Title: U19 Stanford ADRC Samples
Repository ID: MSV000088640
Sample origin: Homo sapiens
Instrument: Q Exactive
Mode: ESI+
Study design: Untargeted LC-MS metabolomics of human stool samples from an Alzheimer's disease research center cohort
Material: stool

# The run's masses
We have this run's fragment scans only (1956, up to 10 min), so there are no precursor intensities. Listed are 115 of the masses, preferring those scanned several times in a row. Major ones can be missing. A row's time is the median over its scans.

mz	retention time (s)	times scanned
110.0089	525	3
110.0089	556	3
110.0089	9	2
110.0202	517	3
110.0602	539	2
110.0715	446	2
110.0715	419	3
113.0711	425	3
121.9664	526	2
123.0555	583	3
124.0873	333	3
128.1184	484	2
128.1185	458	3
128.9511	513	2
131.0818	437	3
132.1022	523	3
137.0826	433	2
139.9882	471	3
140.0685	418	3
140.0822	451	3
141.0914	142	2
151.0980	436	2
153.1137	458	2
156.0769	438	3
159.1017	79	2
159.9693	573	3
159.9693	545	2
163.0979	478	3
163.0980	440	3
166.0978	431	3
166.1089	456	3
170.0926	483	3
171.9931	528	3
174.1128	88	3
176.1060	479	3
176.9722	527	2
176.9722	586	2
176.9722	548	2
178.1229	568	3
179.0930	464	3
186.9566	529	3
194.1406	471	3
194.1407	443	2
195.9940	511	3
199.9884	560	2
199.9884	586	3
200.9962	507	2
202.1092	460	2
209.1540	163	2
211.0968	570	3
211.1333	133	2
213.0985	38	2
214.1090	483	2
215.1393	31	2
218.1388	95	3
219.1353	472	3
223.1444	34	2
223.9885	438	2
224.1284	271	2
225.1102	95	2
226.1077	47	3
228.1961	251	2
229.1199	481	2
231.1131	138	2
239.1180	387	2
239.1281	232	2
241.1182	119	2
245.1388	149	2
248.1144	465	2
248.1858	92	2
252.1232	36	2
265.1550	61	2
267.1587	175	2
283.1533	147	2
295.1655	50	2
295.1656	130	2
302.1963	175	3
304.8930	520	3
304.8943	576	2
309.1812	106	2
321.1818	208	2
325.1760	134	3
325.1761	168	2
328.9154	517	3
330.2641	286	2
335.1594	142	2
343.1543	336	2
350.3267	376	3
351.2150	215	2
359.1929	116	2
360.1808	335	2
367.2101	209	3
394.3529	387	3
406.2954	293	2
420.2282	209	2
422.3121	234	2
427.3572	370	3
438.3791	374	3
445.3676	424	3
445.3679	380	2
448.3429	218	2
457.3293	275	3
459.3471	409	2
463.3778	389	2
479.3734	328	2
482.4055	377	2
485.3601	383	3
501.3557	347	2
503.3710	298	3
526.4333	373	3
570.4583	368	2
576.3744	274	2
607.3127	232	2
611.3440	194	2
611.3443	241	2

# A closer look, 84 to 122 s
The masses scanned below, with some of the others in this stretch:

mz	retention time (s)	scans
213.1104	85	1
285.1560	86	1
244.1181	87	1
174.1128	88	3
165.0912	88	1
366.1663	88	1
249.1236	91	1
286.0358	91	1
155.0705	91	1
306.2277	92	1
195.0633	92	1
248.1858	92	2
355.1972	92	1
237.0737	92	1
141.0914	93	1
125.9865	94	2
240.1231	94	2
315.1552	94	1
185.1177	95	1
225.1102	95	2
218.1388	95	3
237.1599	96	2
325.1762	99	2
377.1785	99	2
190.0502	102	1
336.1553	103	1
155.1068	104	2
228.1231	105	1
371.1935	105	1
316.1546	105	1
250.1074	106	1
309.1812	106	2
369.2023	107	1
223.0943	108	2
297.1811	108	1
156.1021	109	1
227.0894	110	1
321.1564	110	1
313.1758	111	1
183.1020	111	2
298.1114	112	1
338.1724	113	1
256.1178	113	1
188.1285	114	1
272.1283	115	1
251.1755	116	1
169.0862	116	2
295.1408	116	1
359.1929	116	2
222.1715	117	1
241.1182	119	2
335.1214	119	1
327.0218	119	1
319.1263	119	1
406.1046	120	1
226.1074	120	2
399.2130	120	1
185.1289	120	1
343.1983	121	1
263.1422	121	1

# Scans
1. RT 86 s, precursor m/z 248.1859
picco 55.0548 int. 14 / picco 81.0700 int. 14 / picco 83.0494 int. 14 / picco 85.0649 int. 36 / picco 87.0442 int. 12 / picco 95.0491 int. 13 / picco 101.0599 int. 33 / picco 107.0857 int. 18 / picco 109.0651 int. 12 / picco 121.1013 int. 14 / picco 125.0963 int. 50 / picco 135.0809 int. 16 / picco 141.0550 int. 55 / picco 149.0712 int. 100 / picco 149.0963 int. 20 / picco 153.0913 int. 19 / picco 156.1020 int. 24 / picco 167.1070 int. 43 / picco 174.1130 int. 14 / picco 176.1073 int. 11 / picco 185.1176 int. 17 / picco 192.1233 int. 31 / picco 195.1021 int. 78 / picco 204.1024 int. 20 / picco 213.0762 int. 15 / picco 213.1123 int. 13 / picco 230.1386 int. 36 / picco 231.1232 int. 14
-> Ion formula C12H26NO4+; adduct and structure open.
Fragment ions: 192.1233 = C8H18NO4+ (loss of C4H8) | 185.1176 = C10H17O3+ | 174.1130 = C8H16NO3+ (loss of C4H10O) | 167.1070 = C10H15O2+ | 153.0913 = C9H13O2+ | 149.0963 = C10H13O+ | 135.0809 = C9H11O+ | 125.0963 = C8H13O+ | 121.1013 = C9H13+ | 109.0651 = C7H9O+ | 107.0857 = C8H11+ | 101.0599 = C5H9O2+ | 95.0491 = C6H7O+ | 87.0442 = C4H7O2+ | 85.0649 = C5H9O+ | 83.0494 = C5H7O+ | 81.0700 = C6H9+ | 55.0548 = C4H7+

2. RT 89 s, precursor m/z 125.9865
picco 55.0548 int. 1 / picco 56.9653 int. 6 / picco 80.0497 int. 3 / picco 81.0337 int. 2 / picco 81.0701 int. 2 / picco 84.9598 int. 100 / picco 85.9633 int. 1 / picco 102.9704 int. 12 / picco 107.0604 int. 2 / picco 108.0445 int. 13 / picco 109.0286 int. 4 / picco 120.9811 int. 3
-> Likely calcium adduct ion: CaC3H4NO2+.

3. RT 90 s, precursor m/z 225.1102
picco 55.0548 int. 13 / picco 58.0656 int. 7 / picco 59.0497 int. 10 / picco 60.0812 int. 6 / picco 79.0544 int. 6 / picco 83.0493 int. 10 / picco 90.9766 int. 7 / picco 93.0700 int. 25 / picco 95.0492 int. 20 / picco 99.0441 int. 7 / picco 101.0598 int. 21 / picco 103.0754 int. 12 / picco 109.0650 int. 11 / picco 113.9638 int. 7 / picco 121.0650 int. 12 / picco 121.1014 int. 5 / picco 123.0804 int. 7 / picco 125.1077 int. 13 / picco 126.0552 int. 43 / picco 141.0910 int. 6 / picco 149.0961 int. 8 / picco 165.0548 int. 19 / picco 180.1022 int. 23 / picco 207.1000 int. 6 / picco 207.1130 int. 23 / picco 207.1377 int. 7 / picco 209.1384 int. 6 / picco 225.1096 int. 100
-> C10H18NaO4+; most likely C10H18O4 as [M+Na]+. No structure assigned.
Fragment ions: 225.1096 = C10H18NaO4+ (precursor) | 207.1000 = C10H16NaO3+ (loss of H2O) | 149.0961 = C10H13O+ | 141.0910 = C8H13O2+ (loss of C2H5NaO2) | 123.0804 = C8H11O+ | 121.1014 = C9H13+ | 121.0650 = C8H9O+ | 109.0650 = C7H9O+ | 103.0754 = C5H11O2+ | 101.0598 = C5H9O2+ | 99.0441 = C5H7O2+ | 95.0492 = C6H7O+ | 93.0700 = C7H9+ | 83.0493 = C5H7O+ | 79.0544 = C6H7+ | 59.0497 = C3H7O+ | 55.0548 = C4H7+

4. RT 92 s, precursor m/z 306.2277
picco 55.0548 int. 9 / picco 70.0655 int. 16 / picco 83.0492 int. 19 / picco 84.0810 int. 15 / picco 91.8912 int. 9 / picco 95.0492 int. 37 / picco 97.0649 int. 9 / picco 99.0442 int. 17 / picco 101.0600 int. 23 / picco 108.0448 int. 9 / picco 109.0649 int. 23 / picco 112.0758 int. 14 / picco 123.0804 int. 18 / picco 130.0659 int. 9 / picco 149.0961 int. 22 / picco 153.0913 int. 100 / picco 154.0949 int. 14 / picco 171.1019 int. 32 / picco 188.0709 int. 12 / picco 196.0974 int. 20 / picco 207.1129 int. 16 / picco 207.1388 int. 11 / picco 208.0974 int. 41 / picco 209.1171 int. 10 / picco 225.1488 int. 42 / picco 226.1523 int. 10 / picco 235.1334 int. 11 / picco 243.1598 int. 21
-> Tentative composition C15H32NO5+.
Fragment ions: 243.1598 = C13H23O4+ | 225.1488 = C13H21O3+ | 207.1388 = C13H19O2+ | 153.0913 = C9H13O2+ | 149.0961 = C10H13O+ | 123.0804 = C8H11O+ | 109.0649 = C7H9O+ | 101.0600 = C5H9O2+ | 99.0442 = C5H7O2+ | 97.0649 = C6H9O+ | 95.0492 = C6H7O+ | 83.0492 = C5H7O+ | 55.0548 = C4H7+

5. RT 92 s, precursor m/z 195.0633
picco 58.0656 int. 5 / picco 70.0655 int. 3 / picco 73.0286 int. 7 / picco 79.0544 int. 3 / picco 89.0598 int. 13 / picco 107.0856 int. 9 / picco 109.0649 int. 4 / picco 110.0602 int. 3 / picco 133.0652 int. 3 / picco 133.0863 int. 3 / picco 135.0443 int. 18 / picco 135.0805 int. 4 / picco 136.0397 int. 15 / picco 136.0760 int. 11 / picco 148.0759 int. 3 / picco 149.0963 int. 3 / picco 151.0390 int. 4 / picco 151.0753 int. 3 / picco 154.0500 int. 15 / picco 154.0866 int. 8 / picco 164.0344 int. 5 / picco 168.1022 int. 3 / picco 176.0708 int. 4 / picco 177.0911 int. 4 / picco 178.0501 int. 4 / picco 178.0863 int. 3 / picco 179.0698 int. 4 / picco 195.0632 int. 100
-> Fragments with one fitting formula: 154.0500 C7H8NO3+, 135.0805 C9H11O+, 109.0649 C7H9O+, 107.0856 C8H11+, 89.0598 C4H9O2+, 79.0544 C6H7+, 73.0286 C3H5O2+, 58.0656 C3H8N+.

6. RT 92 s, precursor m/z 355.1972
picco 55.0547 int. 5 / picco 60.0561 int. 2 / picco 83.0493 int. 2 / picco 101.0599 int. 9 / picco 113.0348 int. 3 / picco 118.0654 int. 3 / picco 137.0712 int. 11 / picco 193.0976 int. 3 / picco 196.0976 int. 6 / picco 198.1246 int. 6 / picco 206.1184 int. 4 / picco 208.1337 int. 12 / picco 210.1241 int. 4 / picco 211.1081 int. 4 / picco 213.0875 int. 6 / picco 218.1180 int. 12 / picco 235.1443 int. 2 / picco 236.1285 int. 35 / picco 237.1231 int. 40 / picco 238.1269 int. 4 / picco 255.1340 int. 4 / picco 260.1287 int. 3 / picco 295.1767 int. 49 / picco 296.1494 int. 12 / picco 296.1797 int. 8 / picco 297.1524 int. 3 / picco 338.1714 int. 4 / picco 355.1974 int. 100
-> Precursor loses C2H4O2 to 295.1767. Ranked ion formulas (unconfirmed): C16H27N4O5+, score 0.63. If right, neutral C16H26N4O5, [M+H]+. Under C16H27N4O5+: fragments: 338.1714 C16H24N3O5+, 296.1494 C15H22NO5+, 295.1767 C14H23N4O3+, 260.1287 C15H18NO3+, 255.1340 C12H19N2O4+, 237.1231 C12H17N2O3+, 236.1285 C13H18NO3+, 235.1443 C13H19N2O2+, 218.1180 C13H16NO2+, 213.0875 C9H13N2O4+, 211.1081 C10H15N2O3+, 210.1241 C10H16N3O2+, 208.1337 C12H18NO2+, 206.1184 C12H16NO2+, 198.1246 C9H16N3O2+, 196.0976 C10H14NO3+, 193.0976 C10H13N2O2+, 137.0712 C7H9N2O+, 118.0654 C8H8N+, 113.0348 C4H5N2O2+, 101.0599 C5H9O2+, 83.0493 C5H7O+, 55.0547 C4H7+.

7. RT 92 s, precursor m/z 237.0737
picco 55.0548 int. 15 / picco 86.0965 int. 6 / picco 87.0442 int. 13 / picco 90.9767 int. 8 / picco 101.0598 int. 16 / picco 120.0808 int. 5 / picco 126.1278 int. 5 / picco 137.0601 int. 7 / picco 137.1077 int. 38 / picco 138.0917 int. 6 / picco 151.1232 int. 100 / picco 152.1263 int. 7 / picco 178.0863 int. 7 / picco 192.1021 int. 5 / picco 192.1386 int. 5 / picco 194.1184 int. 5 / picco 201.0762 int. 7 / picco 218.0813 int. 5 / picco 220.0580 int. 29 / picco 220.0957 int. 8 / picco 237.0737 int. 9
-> Tentative composition C10H14NaO5+. Another ion of the same compound would help confirm this.

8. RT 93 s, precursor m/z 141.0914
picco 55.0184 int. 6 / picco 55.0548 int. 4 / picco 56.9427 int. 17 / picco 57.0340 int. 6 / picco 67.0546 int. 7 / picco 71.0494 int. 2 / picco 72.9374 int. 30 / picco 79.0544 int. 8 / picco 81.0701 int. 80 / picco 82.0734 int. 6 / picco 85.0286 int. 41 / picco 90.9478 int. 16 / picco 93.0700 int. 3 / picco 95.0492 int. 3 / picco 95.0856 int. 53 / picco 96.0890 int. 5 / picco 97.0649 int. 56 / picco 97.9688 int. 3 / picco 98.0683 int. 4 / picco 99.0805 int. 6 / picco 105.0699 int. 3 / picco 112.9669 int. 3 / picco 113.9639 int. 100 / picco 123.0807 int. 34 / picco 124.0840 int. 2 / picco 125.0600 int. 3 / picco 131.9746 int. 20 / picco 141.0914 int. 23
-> Ion formula C8H13O2+; adduct and structure open.
Fragment ions: 141.0914 = C8H13O2+ (precursor) | 123.0807 = C8H11O+ (loss of H2O) | 99.0805 = C6H11O+ (loss of C2H2O) | 97.0649 = C6H9O+ (loss of C2H4O) | 95.0856 = C7H11+ (loss of CH2O2) | 85.0286 = C4H5O2+ (loss of C4H8) | 81.0701 = C6H9+ (loss of C2H4O2) | 79.0544 = C6H7+ (loss of C2H6O2) | 67.0546 = C5H7+ (loss of C3H6O2) | 57.0340 = C3H5O+ (loss of C5H8O) | 55.0184 = C3H3O+ (loss of C5H10O)

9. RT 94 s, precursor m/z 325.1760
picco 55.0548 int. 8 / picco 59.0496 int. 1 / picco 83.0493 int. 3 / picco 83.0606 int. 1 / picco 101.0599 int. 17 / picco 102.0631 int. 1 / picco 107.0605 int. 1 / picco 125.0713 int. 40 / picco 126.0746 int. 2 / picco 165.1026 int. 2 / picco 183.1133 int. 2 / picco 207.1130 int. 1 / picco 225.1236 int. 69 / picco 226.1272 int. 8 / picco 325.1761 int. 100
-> Tentative composition C16H25N2O5+. This scan alone may not settle the call.
Fragment ions: 325.1761 = C16H25N2O5+ (precursor) | 225.1236 = C11H17N2O3+ | 125.0713 = C6H9N2O+ | 101.0599 = C5H9O2+ | 83.0493 = C5H7O+ | 55.0548 = C4H7+

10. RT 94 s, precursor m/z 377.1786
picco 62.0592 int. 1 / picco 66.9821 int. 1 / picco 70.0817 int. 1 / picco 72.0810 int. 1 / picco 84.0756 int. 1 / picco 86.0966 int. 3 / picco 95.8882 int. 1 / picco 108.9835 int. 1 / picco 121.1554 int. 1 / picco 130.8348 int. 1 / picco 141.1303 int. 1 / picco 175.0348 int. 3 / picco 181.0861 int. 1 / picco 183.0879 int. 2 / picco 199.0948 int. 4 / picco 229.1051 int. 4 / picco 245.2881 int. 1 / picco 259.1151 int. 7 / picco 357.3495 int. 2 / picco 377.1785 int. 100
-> Fragments with one fitting formula: 86.0966 C5H12N+, 72.0810 C4H10N+.

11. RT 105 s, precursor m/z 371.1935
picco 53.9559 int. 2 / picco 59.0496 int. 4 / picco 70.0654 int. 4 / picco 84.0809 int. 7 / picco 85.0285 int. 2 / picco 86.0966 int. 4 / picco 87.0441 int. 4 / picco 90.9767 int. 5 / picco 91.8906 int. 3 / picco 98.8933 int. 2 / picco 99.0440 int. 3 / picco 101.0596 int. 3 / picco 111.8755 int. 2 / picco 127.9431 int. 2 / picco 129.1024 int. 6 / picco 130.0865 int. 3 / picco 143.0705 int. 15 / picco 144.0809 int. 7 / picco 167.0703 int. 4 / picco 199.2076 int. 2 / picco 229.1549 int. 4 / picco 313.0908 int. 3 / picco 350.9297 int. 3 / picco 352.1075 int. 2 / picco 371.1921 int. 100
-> Tentative composition C16H27N4O6+. This scan alone may not settle the call.
Fragment ions: 371.1921 = C16H27N4O6+ (precursor) | 229.1549 = C11H21N2O3+ | 167.0703 = C9H11O3+ | 144.0809 = C10H10N+ | 143.0705 = C7H11O3+ | 130.0865 = C6H12NO2+ | 129.1024 = C6H13N2O+ | 101.0596 = C5H9O2+ | 99.0440 = C5H7O2+ | 87.0441 = C4H7O2+ | 86.0966 = C5H12N+ | 85.0285 = C4H5O2+ | 84.0809 = C5H10N+ | 70.0654 = C4H8N+ | 59.0496 = C3H7O+

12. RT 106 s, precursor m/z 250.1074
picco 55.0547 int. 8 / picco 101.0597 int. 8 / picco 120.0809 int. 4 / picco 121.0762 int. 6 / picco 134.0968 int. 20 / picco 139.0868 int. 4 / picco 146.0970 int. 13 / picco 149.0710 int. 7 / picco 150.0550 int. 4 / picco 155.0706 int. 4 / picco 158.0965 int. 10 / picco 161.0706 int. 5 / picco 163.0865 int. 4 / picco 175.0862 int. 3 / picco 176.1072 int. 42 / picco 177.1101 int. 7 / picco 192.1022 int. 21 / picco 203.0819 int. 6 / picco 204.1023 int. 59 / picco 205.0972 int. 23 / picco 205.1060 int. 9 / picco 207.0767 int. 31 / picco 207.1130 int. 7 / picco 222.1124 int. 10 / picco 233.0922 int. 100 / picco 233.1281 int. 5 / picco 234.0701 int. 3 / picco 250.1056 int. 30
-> Ion formula C13H16NO4+; adduct and structure open. This scan alone may not settle the call.
Fragment ions: 250.1056 = C13H16NO4+ (precursor) | 222.1124 = C12H16NO3+ (loss of CO) | 204.1023 = C12H14NO2+ (loss of CH2O2) | 192.1022 = C11H14NO2+ (loss of C2H2O2) | 176.1072 = C11H14NO+ (loss of C2H2O3) | 158.0965 = C11H12N+ (loss of C2H4O4) | 146.0970 = C10H12N+ | 134.0968 = C9H12N+ | 120.0809 = C8H10N+ | 101.0597 = C5H9O2+ | 55.0547 = C4H7+

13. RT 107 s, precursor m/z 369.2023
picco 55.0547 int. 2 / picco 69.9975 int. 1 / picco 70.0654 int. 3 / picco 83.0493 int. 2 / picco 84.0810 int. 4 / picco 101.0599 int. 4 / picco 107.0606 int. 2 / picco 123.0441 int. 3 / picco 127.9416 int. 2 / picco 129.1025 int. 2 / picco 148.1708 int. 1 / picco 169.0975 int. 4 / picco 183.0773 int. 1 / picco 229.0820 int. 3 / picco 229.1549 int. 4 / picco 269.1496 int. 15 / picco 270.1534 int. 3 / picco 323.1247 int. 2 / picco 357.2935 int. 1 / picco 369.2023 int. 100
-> Tentative composition C18H29N2O6+. Another ion of the same compound would help confirm this.
Fragment ions: 369.2023 = C18H29N2O6+ (precursor) | 269.1496 = C13H21N2O4+ | 229.1549 = C11H21N2O3+ | 229.0820 = C9H13N2O5+ | 183.0773 = C8H11N2O3+ | 169.0975 = C8H13N2O2+ | 129.1025 = C6H13N2O+ | 123.0441 = C7H7O2+ | 107.0606 = C6H7N2+ | 101.0599 = C5H9O2+ | 84.0810 = C5H10N+ | 83.0493 = C5H7O+ | 70.0654 = C4H8N+ | 55.0547 = C4H7+

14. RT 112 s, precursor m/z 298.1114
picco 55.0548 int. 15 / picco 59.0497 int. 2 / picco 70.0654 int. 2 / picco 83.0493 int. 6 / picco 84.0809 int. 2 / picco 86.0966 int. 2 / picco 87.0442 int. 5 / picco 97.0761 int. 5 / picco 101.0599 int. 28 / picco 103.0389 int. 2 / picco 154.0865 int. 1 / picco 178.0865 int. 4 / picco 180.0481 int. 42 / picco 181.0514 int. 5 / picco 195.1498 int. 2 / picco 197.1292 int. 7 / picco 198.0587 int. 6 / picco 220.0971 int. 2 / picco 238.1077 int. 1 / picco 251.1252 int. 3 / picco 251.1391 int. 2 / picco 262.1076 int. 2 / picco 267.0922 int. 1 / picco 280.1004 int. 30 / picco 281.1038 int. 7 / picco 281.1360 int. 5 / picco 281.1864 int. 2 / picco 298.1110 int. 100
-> Tentative composition C14H20NO4S+.
Fragment ions: 298.1110 = C14H20NO4S+ (precursor) | 280.1004 = C14H18NO3S+ (loss of H2O) | 262.1076 = C14H16NO4+ | 220.0971 = C12H14NO3+ (loss of C2H6OS) | 198.0587 = C9H12NO2S+ | 180.0481 = C9H10NOS+ | 178.0865 = C10H12NO2+ | 101.0599 = C5H9O2+ | 87.0442 = C4H7O2+ | 86.0966 = C5H12N+ | 83.0493 = C5H7O+ | 70.0654 = C4H8N+ | 59.0497 = C3H7O+ | 55.0548 = C4H7+

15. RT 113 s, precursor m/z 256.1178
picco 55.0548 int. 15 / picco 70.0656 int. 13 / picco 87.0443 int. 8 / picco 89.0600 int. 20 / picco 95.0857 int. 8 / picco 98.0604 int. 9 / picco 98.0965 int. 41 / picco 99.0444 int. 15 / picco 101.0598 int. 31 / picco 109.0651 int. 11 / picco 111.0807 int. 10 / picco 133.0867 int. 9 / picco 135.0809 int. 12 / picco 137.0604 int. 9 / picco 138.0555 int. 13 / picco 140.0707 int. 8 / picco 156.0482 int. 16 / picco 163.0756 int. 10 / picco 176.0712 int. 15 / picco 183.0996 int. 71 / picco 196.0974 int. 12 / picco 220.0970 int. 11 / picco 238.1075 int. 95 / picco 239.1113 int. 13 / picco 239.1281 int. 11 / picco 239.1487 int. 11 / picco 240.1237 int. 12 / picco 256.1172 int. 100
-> Tentative composition C12H18NO5+.
Possible structures for C12H17NO5 [M+H]+ (probability): Rubrobramide, CC(C)CC12NC(=O)C3(O)C(=O)CC(C)(OC13)O2, p=0.29 | CCC(C)C12NC(=O)C3(O)C(=O)CC(C)(OC31)O2, p=0.04 | CC12C(=O)N(CCO)C(=O)C1(CO)C1CCC2O1, p=0.03 | not listed, p=0.64
Fragment ions: 256.1172 = C12H18NO5+ (precursor) | 238.1075 = C12H16NO4+ (loss of H2O) | 220.0970 = C12H14NO3+ (loss of 2 H2O) | 196.0974 = C10H14NO3+ (loss of C2H4O2) | 176.0712 = C10H10NO2+ | 163.0756 = C10H11O2+ (loss of C2H7NO3) | 140.0707 = C7H10NO2+ | 138.0555 = C7H8NO2+ | 137.0604 = C8H9O2+ | 135.0809 = C9H11O+ | 133.0867 = C6H13O3+ | 111.0807 = C7H11O+ | 109.0651 = C7H9O+ | 101.0598 = C5H9O2+ | 99.0444 = C5H7O2+ | 98.0965 = C6H12N+ | 98.0604 = C5H8NO+ | 95.0857 = C7H11+ | 89.0600 = C4H9O2+ | 87.0443 = C4H7O2+ | 70.0656 = C4H8N+ | 55.0548 = C4H7+

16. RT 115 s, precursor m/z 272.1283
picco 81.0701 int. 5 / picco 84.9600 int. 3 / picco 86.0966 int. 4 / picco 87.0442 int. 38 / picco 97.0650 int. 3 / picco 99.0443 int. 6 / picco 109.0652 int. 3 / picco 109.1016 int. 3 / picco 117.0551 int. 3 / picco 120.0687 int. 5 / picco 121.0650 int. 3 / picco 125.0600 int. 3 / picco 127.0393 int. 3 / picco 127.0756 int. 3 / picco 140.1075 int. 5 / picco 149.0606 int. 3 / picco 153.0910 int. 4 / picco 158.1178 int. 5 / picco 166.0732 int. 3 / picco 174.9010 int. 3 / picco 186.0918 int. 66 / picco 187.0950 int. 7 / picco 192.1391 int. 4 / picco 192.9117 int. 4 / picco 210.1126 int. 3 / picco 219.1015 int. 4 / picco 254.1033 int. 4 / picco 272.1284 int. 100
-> C16H18NO3+; most likely C16H17NO3 as [M+H]+. No structure assigned. This scan alone may not settle the call.
Fragment ions: 272.1284 = C16H18NO3+ (precursor) | 219.1015 = C13H15O3+ (loss of C3H3N) | 186.0918 = C12H12NO+ (loss of C4H6O2) | 153.0910 = C9H13O2+ | 149.0606 = C9H9O2+ | 140.1075 = C8H14NO+ | 127.0756 = C7H11O2+ | 127.0393 = C6H7O3+ | 125.0600 = C7H9O2+ | 121.0650 = C8H9O+ | 117.0551 = C5H9O3+ | 109.1016 = C8H13+ | 109.0652 = C7H9O+ | 99.0443 = C5H7O2+ | 97.0650 = C6H9O+ | 87.0442 = C4H7O2+ | 86.0966 = C5H12N+ | 81.0701 = C6H9+

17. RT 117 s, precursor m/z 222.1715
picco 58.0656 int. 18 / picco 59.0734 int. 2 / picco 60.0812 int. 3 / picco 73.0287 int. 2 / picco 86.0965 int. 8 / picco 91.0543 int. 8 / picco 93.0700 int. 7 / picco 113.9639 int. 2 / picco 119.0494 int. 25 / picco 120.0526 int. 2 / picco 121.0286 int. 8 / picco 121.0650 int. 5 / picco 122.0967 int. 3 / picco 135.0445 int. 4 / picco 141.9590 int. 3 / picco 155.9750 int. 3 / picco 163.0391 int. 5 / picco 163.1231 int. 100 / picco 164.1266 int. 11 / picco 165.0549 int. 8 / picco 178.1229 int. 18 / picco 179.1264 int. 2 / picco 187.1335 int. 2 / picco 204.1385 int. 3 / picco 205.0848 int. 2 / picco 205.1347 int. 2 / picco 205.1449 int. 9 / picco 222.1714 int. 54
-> Tentative composition C11H20N5+.
Fragment ions: 222.1714 = C11H20N5+ (precursor) | 205.1449 = C11H17N4+ (loss of NH3) | 163.1231 = C10H15N2+ (loss of CH5N3) | 93.0700 = C7H9+ | 91.0543 = C7H7+ | 86.0965 = C5H12N+ | 58.0656 = C3H8N+

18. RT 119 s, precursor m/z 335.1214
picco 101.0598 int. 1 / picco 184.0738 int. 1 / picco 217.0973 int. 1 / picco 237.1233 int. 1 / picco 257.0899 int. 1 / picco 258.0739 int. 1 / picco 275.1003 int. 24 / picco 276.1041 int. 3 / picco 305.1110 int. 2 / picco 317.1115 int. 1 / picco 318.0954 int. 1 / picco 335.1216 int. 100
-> C14H20N2NaO6+; most likely C14H20N2O6 as [M+Na]+. No structure assigned.
Fragment ions: 335.1216 = C14H20N2NaO6+ (precursor) | 318.0954 = C14H17NNaO6+ (loss of NH3) | 305.1110 = C13H18N2NaO5+ (loss of CH2O) | 275.1003 = C12H16N2NaO4+ (loss of C2H4O2) | 258.0739 = C12H13NNaO4+ (loss of C2H7NO2) | 257.0899 = C12H14N2NaO3+ (loss of C2H6O3) | 237.1233 = C12H17N2O3+ (loss of C2H3NaO3)

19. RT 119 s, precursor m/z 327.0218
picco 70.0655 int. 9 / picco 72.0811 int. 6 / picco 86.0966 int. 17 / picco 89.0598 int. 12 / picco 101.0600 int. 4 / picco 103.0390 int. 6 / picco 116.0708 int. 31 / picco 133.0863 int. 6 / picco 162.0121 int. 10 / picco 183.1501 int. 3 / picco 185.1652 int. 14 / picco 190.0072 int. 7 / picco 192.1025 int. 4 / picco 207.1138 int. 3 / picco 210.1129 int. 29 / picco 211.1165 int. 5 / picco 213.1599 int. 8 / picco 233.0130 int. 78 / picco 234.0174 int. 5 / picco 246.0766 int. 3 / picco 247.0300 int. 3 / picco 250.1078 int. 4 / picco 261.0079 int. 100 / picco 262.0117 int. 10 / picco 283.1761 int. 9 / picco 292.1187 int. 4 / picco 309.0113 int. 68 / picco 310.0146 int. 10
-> Likely Hirudonucleodisulfide b, CSc1c(C(O)CO)sc2nc3[nH]c(=O)[nH]c(=O)c3nc12 (C11H10N4O4S2, [M+H]+). Likely class: Pteridines and derivatives.
Possible structures for C11H10N4O4S2 [M+H]+ (probability): Hirudonucleodisulfide b, CSc1c(C(O)CO)sc2nc3[nH]c(=O)[nH]c(=O)c3nc12, p=0.71 | not listed, p=0.29
Fragment ions: 309.0113 = C11H9N4O3S2+ (loss of H2O) | 233.0130 = C9H5N4O2S+ (loss of C2H6O2S) | 162.0121 = C7H4N3S+ | 103.0390 = C4H7O3+

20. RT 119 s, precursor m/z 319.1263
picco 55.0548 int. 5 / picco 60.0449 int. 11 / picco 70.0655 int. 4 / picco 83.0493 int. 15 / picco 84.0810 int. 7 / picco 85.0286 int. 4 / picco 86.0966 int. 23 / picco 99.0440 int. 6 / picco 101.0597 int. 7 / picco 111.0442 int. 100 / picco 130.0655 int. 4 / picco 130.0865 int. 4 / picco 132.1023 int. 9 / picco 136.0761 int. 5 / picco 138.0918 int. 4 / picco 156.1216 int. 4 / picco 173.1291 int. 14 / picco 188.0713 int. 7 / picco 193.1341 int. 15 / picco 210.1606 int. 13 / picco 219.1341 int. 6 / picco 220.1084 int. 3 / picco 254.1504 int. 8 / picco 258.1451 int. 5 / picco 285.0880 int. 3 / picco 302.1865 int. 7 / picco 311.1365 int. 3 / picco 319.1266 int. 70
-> Tentative composition C14H20N2NaO5+. Another ion of the same compound would help confirm this.
Fragment ions: 319.1266 = C14H20N2NaO5+ (precursor) | 193.1341 = C11H17N2O+ | 188.0713 = C11H10NO2+ | 173.1291 = C8H17N2O2+ | 136.0761 = C8H10NO+ | 132.1023 = C6H14NO2+ | 130.0865 = C6H12NO2+ | 111.0442 = C6H7O2+ | 101.0597 = C5H9O2+ | 99.0440 = C5H7O2+ | 86.0966 = C5H12N+ | 85.0286 = C4H5O2+ | 84.0810 = C5H10N+ | 83.0493 = C5H7O+ | 70.0655 = C4H8N+ | 60.0449 = C2H6NO+ | 55.0548 = C4H7+

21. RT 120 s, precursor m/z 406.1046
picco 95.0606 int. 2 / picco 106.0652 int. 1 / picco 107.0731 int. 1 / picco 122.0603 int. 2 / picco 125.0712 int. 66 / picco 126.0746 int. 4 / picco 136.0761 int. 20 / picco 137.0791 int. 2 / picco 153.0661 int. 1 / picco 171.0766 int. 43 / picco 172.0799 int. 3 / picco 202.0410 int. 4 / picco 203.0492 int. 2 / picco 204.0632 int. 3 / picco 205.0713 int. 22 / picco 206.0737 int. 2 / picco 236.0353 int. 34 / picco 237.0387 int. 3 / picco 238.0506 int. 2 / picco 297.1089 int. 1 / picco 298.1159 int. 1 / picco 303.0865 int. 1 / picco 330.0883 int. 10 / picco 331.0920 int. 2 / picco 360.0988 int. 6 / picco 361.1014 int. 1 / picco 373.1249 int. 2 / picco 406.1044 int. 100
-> Ranked ion formulas (unconfirmed): C16H19F3N3O4S+, score 0.73; C21H16N3O6+, score 0.24. If right, neutral C16H18F3N3O4S, [M+H]+. Under C16H19F3N3O4S+: fragment formulas: 360.0988 C15H17F3N3O2S+, 330.0883 C14H15F3N3OS+, 136.0761 C8H10NO+, 125.0712 C6H9N2O+.

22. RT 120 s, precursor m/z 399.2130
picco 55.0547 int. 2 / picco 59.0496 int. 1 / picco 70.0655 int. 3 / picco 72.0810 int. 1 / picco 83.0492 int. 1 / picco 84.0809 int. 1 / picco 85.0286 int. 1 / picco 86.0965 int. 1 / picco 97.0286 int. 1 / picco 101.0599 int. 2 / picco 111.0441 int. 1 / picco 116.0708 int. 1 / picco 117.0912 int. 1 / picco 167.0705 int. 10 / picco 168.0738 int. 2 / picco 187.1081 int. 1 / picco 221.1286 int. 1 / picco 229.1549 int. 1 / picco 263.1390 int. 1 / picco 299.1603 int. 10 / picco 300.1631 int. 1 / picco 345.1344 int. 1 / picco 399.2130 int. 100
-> Ranked ion formulas (unconfirmed): C19H31N2O7+, score 0.67. Under C19H31N2O7+: peaks explained: 299.1603 C14H23N2O5+, 263.1390 C14H19N2O3+, 229.1549 C11H21N2O3+, 221.1286 C12H17N2O2+, 187.1081 C8H15N2O3+, 167.0705 C9H11O3+, 117.0912 C6H13O2+, 116.0708 C5H10NO2+, 111.0441 C6H7O2+, 101.0599 C5H9O2+, 97.0286 C5H5O2+, 86.0965 C5H12N+, 85.0286 C4H5O2+, 84.0809 C5H10N+, 83.0492 C5H7O+, 72.0810 C4H10N+, 70.0655 C4H8N+, 59.0496 C3H7O+, 55.0547 C4H7+.

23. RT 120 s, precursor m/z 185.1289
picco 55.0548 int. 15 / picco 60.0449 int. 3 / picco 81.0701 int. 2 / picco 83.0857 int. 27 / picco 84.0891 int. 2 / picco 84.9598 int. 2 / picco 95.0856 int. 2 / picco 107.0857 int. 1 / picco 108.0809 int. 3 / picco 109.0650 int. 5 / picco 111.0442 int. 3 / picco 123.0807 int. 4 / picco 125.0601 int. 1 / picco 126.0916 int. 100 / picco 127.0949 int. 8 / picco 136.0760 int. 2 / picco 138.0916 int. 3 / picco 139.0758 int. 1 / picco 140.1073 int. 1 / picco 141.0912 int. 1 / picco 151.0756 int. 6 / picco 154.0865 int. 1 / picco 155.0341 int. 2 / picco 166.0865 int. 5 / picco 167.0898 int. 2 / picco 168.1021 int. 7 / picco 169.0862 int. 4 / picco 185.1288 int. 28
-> C9H17N2O2+; most likely C9H16N2O2 as [M+H]+. No structure assigned.
Fragment ions: 185.1288 = C9H17N2O2+ (precursor) | 168.1021 = C9H14NO2+ (loss of NH3) | 126.0916 = C7H12NO+ (loss of C2H5NO) | 109.0650 = C7H9O+ (loss of C2H8N2O) | 83.0857 = C6H11+ | 55.0548 = C4H7+

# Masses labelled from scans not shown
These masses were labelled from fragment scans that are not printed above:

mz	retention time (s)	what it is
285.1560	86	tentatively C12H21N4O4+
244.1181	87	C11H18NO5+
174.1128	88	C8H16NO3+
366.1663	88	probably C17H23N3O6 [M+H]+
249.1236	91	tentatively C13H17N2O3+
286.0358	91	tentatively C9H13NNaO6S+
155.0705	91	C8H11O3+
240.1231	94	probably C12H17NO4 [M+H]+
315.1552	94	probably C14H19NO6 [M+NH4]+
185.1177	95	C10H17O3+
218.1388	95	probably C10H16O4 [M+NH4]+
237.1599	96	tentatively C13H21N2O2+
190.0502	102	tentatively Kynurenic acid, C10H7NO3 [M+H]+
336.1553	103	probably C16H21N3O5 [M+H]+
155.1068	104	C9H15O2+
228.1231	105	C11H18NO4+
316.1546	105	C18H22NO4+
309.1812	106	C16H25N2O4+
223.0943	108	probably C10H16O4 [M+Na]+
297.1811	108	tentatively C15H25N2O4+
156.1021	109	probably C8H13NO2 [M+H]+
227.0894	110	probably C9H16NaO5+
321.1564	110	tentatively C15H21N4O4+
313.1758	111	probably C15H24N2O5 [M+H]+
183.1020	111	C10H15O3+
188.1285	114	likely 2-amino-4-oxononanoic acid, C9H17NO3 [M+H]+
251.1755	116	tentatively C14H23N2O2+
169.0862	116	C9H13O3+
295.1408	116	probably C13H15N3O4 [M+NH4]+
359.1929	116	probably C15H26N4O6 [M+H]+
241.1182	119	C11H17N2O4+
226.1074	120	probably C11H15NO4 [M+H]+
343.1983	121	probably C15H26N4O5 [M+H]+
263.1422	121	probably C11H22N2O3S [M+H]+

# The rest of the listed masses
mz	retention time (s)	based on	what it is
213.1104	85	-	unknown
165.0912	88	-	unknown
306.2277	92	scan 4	tentatively C15H32NO5+
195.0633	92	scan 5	unknown
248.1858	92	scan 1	C12H26NO4+
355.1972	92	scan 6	unknown
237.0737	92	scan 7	tentatively C10H14NaO5+
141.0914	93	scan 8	C8H13O2+
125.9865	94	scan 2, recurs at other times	probably a calcium adduct ion (perhaps background, or a peak's tail)
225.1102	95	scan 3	probably C10H18O4 [M+Na]+
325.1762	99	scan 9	tentatively C16H25N2O5+
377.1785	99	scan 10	unknown
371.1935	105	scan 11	tentatively C16H27N4O6+
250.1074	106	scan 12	probably C13H16NO4+
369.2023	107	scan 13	tentatively C18H29N2O6+
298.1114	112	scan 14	tentatively C14H20NO4S+
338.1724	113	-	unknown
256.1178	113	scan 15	tentatively C12H18NO5+
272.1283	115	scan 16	probably C16H17NO3 [M+H]+
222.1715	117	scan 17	tentatively C11H20N5+
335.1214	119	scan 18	probably C14H20N2O6 [M+Na]+
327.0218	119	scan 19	likely Hirudonucleodisulfide b, C11H10N4O4S2 [M+H]+
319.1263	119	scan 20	tentatively C14H20N2NaO5+
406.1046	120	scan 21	unknown
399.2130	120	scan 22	unknown
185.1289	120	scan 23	probably C9H16N2O2 [M+H]+